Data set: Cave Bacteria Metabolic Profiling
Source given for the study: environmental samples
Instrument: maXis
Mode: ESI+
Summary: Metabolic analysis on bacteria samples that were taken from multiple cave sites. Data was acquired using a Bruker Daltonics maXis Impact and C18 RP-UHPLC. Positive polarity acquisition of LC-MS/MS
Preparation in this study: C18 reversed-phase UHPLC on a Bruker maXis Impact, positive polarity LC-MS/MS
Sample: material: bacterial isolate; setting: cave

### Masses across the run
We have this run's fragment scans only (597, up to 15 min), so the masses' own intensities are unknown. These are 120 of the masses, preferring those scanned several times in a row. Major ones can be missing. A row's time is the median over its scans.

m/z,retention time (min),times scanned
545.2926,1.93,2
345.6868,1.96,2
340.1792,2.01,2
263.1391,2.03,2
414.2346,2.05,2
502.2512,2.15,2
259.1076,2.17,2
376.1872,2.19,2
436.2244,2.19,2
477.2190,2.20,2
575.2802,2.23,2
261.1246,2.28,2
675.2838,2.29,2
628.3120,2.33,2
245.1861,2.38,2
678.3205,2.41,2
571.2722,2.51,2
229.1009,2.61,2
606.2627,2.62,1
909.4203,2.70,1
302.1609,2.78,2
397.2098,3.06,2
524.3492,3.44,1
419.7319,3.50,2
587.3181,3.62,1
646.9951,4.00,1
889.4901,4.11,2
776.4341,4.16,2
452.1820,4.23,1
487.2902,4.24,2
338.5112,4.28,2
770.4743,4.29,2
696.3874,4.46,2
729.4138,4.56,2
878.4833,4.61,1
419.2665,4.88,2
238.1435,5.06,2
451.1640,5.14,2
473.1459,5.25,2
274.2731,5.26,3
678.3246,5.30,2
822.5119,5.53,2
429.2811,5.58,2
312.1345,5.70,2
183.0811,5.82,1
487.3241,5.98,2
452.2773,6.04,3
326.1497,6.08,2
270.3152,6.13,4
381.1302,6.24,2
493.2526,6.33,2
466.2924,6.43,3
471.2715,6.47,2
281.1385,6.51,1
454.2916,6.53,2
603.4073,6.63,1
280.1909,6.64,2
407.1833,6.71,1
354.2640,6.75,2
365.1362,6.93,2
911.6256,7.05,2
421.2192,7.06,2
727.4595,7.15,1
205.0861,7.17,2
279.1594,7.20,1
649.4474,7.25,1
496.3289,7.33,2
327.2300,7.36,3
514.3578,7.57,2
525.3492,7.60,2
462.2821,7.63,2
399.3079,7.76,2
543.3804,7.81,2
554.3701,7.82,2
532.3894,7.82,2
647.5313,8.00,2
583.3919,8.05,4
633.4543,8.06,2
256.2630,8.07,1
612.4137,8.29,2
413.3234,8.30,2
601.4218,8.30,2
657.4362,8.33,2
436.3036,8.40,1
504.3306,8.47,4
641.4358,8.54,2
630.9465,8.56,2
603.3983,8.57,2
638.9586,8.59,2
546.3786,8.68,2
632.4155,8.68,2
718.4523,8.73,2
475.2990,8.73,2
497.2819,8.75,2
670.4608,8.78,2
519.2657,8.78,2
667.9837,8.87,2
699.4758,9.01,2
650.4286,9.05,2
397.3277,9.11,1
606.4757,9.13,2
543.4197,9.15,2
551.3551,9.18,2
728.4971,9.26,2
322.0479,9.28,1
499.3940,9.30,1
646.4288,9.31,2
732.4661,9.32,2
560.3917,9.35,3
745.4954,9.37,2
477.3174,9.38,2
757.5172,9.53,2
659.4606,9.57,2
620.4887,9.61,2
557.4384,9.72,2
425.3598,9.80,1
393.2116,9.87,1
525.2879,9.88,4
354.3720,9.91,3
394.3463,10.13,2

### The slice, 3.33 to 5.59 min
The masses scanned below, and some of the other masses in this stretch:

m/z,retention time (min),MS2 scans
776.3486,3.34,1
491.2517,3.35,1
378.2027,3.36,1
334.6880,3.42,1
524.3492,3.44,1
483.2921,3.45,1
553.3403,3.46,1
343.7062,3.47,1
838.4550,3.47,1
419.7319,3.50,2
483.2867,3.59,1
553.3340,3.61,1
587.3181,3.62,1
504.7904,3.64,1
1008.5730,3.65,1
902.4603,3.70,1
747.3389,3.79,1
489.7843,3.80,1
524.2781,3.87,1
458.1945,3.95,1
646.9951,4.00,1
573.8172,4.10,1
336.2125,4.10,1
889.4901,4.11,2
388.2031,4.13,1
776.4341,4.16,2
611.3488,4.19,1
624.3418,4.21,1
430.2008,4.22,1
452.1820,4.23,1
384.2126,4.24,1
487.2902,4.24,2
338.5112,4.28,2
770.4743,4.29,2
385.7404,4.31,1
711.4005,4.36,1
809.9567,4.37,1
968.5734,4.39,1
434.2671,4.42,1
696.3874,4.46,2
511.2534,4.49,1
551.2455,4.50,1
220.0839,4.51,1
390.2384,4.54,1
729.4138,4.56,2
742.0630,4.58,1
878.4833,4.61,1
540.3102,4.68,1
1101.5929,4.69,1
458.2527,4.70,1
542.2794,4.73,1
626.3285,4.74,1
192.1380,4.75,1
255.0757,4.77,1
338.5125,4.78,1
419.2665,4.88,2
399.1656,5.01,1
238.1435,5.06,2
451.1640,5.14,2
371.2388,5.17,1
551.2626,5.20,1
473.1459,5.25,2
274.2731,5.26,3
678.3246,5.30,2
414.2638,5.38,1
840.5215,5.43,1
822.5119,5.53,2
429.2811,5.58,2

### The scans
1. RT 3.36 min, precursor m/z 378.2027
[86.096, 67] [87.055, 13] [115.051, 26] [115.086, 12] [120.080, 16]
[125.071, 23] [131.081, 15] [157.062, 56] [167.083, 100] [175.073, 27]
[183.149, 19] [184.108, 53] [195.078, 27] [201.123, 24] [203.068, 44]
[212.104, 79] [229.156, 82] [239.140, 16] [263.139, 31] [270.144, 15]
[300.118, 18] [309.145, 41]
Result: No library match. Candidate ion formulas, none certain: C19H28N3O5+ 0.14. By mass alone: 115.086 C5H11N2O+, 87.055 C3H7N2O+, 86.096 C5H12N+. Commonly read as 86.096 (leucine or isoleucine immonium), though other structures fit.

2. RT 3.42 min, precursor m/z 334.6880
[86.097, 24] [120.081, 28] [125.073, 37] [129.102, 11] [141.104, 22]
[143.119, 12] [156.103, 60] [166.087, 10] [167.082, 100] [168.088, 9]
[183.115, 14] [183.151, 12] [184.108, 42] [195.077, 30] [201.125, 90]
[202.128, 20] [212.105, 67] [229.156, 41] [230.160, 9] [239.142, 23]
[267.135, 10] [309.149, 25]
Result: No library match. No formula scored well. By mass alone: 86.097 C5H12N+. Commonly read as 86.097 (leucine or isoleucine immonium), though other structures fit.

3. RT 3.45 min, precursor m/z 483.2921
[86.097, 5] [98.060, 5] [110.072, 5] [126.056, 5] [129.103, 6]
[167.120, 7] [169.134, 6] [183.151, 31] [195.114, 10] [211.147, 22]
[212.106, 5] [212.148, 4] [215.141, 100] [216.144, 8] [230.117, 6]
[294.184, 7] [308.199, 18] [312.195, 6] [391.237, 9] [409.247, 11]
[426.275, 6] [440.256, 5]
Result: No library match. No formula scored well. By mass alone: 167.120 C9H15N2O+, 86.097 C5H12N+.

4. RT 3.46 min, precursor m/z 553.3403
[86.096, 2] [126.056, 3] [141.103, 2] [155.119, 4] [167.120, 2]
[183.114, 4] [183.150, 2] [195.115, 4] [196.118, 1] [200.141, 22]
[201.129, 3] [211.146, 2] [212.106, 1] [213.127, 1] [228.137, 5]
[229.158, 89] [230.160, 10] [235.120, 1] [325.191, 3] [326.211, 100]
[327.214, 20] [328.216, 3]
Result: Tentatively CCC(C)C(NC(=O)C(N)CC(N)=O)C(=O)N1CCCC1C(=O)N1CCCC1C(=O)NC(CC(C)C)C(=O)O or a related isomer (C26H44N6O7, [M+H]+). Estimated probability 0.52. Likely class: Polypeptides. A better scan would help confirm this.
Assigned peaks:
229.158: C16H21O+
183.114: C9H15N2O2+
Candidates for C26H44N6O7 [M+H]+, with the chance of each:
CCC(C)C(NC(=O)C(N)CC(N)=O)C(=O)N1CCCC1C(=O)N1CCCC1C(=O)NC(CC(C)C)C(=O)O 28%
CCC(C)C(NC(=O)C1CCCN1C(=O)C1CCCN1C(=O)C(NC(=O)C(N)CC(N)=O)C(C)CC)C(=O)O (in silico) 8%
none of these 64%

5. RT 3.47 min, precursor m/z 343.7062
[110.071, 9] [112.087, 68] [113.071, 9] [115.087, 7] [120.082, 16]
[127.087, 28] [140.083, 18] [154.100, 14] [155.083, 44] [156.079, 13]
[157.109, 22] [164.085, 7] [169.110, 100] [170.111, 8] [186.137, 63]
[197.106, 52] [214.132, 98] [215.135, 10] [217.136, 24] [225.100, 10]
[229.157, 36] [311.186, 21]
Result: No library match. No formula scored well. By mass alone: 115.087 C5H11N2O+.

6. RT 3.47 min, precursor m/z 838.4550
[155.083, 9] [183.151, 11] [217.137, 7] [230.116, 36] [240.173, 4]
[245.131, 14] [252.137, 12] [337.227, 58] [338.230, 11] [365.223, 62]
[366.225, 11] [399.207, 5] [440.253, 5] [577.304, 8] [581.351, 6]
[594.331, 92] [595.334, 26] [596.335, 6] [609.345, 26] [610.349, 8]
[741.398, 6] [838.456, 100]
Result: Best ion formula, uncertain: C41H60N9O10+. A better scan would help confirm this. Estimated probability 0.68.
Assigned peaks:
838.456: C41H60N9O10+ (precursor)
741.398: C36H53N8O9+
183.151: C10H19N2O+
155.083: C7H11N2O2+
Candidates for C41H59N9O10 [M+H]+, with the chance of each:
CCC(C)C(NC(=O)C1CCCN1C(=O)CNC(=O)C1CCCN1C(=O)C(Cc1ccccc1)NC(=O)C1CCCN1)C(=O)N1CCCC1C(=O)NC(CC(N)=O)C(=O)O 33%
CC(C)CC(NC(=O)C1CCCN1C(=O)CNC(=O)C1CCCN1C(=O)C(Cc1ccccc1)NC(=O)C1CCCN1)C(=O)N1CCCC1C(=O)NC(CC(N)=O)C(=O)O (in silico) 3%
none of these 64%

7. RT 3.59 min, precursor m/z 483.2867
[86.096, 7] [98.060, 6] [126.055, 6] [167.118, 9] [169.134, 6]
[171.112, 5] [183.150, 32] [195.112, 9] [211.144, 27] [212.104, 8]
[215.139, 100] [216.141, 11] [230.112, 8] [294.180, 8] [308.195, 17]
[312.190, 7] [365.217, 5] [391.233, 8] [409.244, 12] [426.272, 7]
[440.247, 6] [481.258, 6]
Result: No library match. Candidate ion formulas, none certain: C28H39N2O5+ 0.14. By mass alone: 86.096 C5H12N+.

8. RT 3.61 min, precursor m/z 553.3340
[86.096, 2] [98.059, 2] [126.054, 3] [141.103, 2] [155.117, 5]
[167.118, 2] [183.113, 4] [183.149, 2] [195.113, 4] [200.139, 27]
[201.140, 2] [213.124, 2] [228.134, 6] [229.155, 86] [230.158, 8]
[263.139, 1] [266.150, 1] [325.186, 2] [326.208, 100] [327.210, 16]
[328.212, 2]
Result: C26H45N6O7+; most likely C26H44N6O7 as [M+H]+. No structure assigned. Estimated probability 0.89. Likely class: Polypeptides.
Assigned peaks:
229.155: C11H21N2O3+
228.134: C10H18N3O3+
200.139: C9H18N3O2+
195.113: C10H15N2O2+
183.113: C9H15N2O2+
155.117: C8H15N2O+
Candidates for C26H44N6O7 [M+H]+, with the chance of each:
CCC(C)C(NC(=O)C(N)CC(N)=O)C(=O)N1CCCC1C(=O)N1CCCC1C(=O)NC(CC(C)C)C(=O)O 47%
none of these 53%

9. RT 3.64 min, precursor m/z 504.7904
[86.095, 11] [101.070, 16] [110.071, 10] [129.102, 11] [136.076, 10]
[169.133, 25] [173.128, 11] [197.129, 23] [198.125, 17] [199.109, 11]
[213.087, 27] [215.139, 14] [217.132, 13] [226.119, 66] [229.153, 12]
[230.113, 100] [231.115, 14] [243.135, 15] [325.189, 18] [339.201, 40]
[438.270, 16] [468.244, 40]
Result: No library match. No formula scored well. By mass alone: 101.070 C4H9N2O+, 86.095 C5H12N+.

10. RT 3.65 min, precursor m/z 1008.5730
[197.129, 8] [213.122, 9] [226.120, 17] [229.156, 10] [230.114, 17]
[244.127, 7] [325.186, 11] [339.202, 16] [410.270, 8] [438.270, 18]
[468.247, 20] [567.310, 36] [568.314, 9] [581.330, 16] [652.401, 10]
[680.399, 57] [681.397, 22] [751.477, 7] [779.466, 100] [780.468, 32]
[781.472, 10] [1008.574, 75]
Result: Tentatively CCC(C)C(NC(=O)C(CCC(=O)O)NC(=O)C(CC(C)C)NC(=O)C(CCC(N)=O)NC(=O)C1CCCN1C(=O)C(N)C(C)C)C(=O)NC(C(=O)N1CCCC1C(=O)NC(CC(N)=O)C(=O)O)C(C)C or a related isomer (C46H77N11O14, [M+H]+). Estimated probability 0.61.
Assigned peaks:
1008.574: C46H78N11O14+ (precursor)
229.156: C11H21N2O3+
197.129: C10H17N2O2+

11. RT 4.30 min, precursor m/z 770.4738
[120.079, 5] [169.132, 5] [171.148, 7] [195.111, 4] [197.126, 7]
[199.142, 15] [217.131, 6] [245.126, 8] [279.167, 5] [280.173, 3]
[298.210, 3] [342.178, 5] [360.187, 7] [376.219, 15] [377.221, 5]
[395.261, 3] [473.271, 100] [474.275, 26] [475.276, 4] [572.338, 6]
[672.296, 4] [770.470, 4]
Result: C40H64N7O8+; most likely C40H63N7O8 as [M+H]+. No structure assigned. Estimated probability 0.88. Likely class: Polypeptides. A better scan would help confirm this.
Assigned peaks:
279.167: C10H23N4O5+
217.131: C8H17N4O3+
197.126: C5H17N4O4+
Candidates for C40H63N7O8 [M+H]+, with the chance of each:
CC(C)CC(NC(=O)C(Cc1ccccc1)NC(=O)C1CCCN1C(=O)C1CCCN1C(=O)C(NC(=O)C(NC(=O)C(N)C(C)C)C(C)C)C(C)C)C(=O)O (in silico) 13%
none of these 87%

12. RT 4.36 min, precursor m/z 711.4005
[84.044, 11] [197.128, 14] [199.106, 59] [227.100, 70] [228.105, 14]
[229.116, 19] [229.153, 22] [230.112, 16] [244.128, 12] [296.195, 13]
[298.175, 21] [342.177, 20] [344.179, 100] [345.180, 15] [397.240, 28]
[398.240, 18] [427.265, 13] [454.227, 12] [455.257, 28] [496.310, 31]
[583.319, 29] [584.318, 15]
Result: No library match. No formula scored well.

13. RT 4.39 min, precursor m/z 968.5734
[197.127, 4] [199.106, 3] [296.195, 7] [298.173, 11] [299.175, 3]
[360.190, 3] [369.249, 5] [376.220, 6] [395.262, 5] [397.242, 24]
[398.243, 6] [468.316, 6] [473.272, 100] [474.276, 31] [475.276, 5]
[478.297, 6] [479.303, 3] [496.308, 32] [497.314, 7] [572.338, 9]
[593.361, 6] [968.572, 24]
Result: C49H78N9O11+; most likely C49H77N9O11 as [M+H]+. No structure assigned. A better scan would help confirm this. Estimated probability 0.77.
Candidates for C49H77N9O11 [M+H]+, with the chance of each:
CC(C)CC(NC(=O)C(Cc1ccccc1)NC(=O)C1CCCN1C(=O)C1CCCN1C(=O)C(NC(=O)C(NC(=O)C(NC(=O)C1CCCN1C(=O)C(N)C(C)O)C(C)C)C(C)C)C(C)C)C(=O)O 28%
none of these 72%

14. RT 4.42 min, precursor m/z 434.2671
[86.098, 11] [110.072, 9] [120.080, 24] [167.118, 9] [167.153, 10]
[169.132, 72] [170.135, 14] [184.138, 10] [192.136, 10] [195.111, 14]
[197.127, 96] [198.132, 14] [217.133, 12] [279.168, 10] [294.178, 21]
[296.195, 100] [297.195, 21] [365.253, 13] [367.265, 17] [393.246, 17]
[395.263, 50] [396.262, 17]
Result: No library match. No formula scored well. By mass alone: 86.098 C5H12N+.

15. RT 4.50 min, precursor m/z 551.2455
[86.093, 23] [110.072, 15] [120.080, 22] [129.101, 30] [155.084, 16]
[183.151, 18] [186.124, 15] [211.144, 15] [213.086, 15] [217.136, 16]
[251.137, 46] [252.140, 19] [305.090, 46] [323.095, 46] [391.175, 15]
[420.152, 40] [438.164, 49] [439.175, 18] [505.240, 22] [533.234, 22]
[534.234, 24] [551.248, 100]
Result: C27H36N4NaO7+; most likely C27H36N4O7 as [M+Na]+. No structure assigned. A better scan would help confirm this. Estimated probability 0.79.
Assigned peaks:
551.248: C27H36N4NaO7+ (precursor)
533.234: C27H34N4NaO6+
505.240: C26H34N4NaO5+
420.152: C21H23N3NaO5+
217.136: C13H17N2O+
183.151: C10H19N2O+
129.101: C6H13N2O+
110.072: C5H8N3+

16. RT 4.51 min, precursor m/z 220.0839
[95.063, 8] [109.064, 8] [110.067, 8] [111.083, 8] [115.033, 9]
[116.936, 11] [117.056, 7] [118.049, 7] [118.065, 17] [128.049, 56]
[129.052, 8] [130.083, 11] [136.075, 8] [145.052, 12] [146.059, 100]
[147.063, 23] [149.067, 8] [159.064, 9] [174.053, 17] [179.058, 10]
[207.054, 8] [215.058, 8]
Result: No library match. No formula scored well. Precursor loses C2H5NO2 to 145.052.

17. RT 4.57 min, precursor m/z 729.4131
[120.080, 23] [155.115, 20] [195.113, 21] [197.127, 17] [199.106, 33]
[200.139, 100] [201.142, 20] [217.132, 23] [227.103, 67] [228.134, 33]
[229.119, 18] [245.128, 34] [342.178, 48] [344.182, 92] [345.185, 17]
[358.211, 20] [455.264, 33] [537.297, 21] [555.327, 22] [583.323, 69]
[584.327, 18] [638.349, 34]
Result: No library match. No formula scored well. Precursor loses C3H9NO2 to 638.349.

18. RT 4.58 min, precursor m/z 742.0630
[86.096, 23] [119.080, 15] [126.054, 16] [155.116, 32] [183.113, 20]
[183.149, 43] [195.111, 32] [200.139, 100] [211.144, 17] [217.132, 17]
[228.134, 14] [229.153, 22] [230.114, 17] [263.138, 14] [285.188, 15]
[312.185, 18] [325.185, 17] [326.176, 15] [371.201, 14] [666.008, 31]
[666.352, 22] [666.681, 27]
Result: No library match. No formula scored well. By mass alone: 119.080 C4H11N2O2+, 86.096 C5H12N+. Commonly read as 86.096 (leucine or isoleucine immonium), though other structures fit.

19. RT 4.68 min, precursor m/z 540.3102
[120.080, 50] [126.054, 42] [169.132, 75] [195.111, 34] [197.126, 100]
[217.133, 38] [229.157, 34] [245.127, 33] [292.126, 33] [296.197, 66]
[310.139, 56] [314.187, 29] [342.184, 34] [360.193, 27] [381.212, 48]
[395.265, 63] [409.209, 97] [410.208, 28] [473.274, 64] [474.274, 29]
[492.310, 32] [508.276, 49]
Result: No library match. No formula scored well. Precursor loses CH4S to 492.310.

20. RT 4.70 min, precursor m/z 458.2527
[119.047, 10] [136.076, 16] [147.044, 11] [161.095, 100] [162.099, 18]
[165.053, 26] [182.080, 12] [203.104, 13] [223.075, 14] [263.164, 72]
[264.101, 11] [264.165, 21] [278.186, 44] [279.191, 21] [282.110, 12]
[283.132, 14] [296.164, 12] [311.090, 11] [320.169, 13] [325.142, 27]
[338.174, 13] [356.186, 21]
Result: Best ion formula, uncertain: C26H36NO6+. Estimated probability 0.51.
Assigned peaks:
356.186: C21H26NO4+
338.174: C21H24NO3+
325.142: C20H21O4+
296.164: C19H22NO2+
283.132: C18H19O3+
263.164: C16H23O3+
223.075: C15H11O2+
182.080: C9H12NO3+
161.095: C11H13O+
147.044: C9H7O2+
136.076: C8H10NO+
119.047: C8H7O+

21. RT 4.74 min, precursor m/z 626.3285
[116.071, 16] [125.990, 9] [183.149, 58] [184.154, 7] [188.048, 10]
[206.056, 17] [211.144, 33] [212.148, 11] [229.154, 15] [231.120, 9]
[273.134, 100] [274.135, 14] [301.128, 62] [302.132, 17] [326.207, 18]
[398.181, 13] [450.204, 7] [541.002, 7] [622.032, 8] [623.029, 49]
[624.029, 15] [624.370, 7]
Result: C31H44N7O7+; most likely C31H43N7O7 as [M+H]+. No structure assigned. Estimated probability 0.82.
Assigned peaks:
229.154: C11H21N2O3+
211.144: C11H19N2O2+
206.056: C9H8N3O3+
183.149: C10H19N2O+
116.071: C5H10NO2+

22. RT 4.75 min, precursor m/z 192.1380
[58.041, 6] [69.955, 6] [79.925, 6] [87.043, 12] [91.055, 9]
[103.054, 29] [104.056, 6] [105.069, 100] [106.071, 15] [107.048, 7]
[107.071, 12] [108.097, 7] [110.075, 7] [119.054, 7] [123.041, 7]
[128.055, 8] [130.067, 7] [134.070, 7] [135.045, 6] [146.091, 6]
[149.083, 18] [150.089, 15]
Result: C12H18NO+; most likely C12H17NO as [M+H]+. No structure assigned. Estimated probability 0.88.
Assigned peaks:
130.067: C9H8N+
107.048: C7H7O+
105.069: C8H9+
103.054: C8H7+
91.055: C7H7+

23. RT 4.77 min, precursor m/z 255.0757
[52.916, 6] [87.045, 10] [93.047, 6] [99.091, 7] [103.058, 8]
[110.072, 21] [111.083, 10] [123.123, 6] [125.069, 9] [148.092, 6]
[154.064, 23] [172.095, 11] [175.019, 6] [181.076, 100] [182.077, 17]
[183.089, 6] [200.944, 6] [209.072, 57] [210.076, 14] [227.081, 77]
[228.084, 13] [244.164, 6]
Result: C14H11N2O3+; most likely C14H10N2O3 as [M+H]+. No structure assigned. Estimated probability 0.84.
Assigned peaks:
227.081: C13H11N2O2+
209.072: C13H9N2O+
181.076: C12H9N2+
154.064: C11H8N+

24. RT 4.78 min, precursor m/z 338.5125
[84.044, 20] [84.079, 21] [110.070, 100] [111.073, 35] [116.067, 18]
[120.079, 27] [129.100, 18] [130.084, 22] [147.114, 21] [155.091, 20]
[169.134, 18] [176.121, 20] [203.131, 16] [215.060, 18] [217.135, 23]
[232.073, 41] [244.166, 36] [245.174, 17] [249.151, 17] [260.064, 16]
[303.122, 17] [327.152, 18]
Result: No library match. No formula scored well. By mass alone: 84.079 C5H10N+. Commonly read as 84.079 (lysine or pipecolate immonium), though other structures fit.

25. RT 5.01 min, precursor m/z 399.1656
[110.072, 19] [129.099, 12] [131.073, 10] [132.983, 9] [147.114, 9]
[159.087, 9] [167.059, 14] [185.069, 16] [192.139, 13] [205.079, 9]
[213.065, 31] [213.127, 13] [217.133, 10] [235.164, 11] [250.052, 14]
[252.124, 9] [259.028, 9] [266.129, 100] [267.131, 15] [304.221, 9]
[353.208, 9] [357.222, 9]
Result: C20H23N4O5+; most likely C20H22N4O5 as [M+H]+. No structure assigned. A better scan would help confirm this. Estimated probability 0.91.
Assigned peaks:
266.129: C16H16N3O+
252.124: C13H18NO4+
250.052: C15H8NO3+
217.133: C13H17N2O+
213.127: C15H17O+
213.065: C12H9N2O2+
192.139: C12H18NO+
167.059: C11H7N2+
159.087: C5H11N4O2+
147.114: C6H15N2O2+
110.072: C5H8N3+
Candidates for C20H22N4O5 [M+H]+, with the chance of each:
CC(C)C(NC(=O)c1cc2c(cn1)[nH]c1ccccc12)C(=O)NC(CO)C(=O)O (in silico) 18%
none of these 82%

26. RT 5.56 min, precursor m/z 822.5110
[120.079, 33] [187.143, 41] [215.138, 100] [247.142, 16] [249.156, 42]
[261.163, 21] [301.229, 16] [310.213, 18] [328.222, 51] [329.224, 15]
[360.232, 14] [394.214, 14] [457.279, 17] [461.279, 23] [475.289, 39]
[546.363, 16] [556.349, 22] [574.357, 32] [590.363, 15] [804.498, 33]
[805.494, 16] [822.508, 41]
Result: C44H68N7O8+; most likely C44H67N7O8 as [M+H]+. No structure assigned. Estimated probability 0.92. Likely class: Carboxylic acids and derivatives.
Assigned peaks:
822.508: C44H68N7O8+ (precursor)
805.494: C44H65N6O8+
804.498: C44H66N7O7+
301.229: C19H29N2O+
249.156: C9H21N4O4+
187.143: C9H19N2O2+
120.079: C8H10N+

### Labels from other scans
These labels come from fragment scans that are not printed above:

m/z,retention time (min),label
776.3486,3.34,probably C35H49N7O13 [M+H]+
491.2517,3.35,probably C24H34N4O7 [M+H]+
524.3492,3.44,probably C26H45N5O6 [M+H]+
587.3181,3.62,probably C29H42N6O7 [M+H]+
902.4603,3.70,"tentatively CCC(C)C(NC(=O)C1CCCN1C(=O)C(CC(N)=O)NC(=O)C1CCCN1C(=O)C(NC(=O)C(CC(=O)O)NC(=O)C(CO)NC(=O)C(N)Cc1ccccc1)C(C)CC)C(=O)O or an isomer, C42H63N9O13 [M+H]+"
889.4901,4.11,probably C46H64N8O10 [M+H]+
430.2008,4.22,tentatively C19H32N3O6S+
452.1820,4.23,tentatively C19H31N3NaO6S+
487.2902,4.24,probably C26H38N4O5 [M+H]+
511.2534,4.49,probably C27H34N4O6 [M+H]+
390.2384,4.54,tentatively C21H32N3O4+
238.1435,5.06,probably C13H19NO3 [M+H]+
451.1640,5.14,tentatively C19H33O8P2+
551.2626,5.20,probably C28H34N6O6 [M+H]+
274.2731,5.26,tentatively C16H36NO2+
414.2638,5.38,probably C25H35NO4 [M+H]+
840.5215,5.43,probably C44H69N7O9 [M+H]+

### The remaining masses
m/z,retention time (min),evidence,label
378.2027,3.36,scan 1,not assigned
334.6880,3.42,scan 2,not assigned
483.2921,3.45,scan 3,not assigned
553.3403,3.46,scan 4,"tentatively CCC(C)C(NC(=O)C(N)CC(N)=O)C(=O)N1CCCC1C(=O)N1CCCC1C(=O)NC(CC(C)C)C(=O)O or an isomer, C26H44N6O7 [M+H]+"
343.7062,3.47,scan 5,not assigned
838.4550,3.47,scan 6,tentatively C41H60N9O10+
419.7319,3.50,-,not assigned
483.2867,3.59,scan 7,not assigned
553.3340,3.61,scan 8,probably C26H44N6O7 [M+H]+
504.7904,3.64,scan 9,not assigned
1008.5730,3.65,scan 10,"tentatively CCC(C)C(NC(=O)C(CCC(=O)O)NC(=O)C(CC(C)C)NC(=O)C(CCC(N)=O)NC(=O)C1CCCN1C(=O)C(N)C(C)C)C(=O)NC(C(=O)N1CCCC1C(=O)NC(CC(N)=O)C(=O)O)C(C)C or an isomer, C46H77N11O14 [M+H]+"
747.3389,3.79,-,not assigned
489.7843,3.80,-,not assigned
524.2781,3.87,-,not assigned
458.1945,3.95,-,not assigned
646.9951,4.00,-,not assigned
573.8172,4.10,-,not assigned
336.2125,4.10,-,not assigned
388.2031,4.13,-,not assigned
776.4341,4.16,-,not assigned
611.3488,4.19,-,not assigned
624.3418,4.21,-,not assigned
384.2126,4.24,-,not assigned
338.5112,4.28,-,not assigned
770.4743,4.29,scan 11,probably C40H63N7O8 [M+H]+
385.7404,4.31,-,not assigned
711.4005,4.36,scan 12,not assigned
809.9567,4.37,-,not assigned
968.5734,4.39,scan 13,probably C49H77N9O11 [M+H]+
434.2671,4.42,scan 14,not assigned
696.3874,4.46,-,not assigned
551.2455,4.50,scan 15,probably C27H36N4O7 [M+Na]+
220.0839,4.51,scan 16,not assigned
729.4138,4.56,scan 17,not assigned
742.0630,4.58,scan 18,not assigned
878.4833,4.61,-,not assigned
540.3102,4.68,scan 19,not assigned
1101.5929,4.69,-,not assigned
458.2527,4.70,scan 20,tentatively C26H36NO6+
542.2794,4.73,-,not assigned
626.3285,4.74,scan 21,probably C31H43N7O7 [M+H]+
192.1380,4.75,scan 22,probably C12H17NO [M+H]+
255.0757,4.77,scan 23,probably C14H10N2O3 [M+H]+
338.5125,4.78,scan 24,not assigned
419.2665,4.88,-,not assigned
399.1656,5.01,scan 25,probably C20H22N4O5 [M+H]+
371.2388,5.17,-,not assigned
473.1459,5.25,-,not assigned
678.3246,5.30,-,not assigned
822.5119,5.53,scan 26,probably C44H67N7O8 [M+H]+
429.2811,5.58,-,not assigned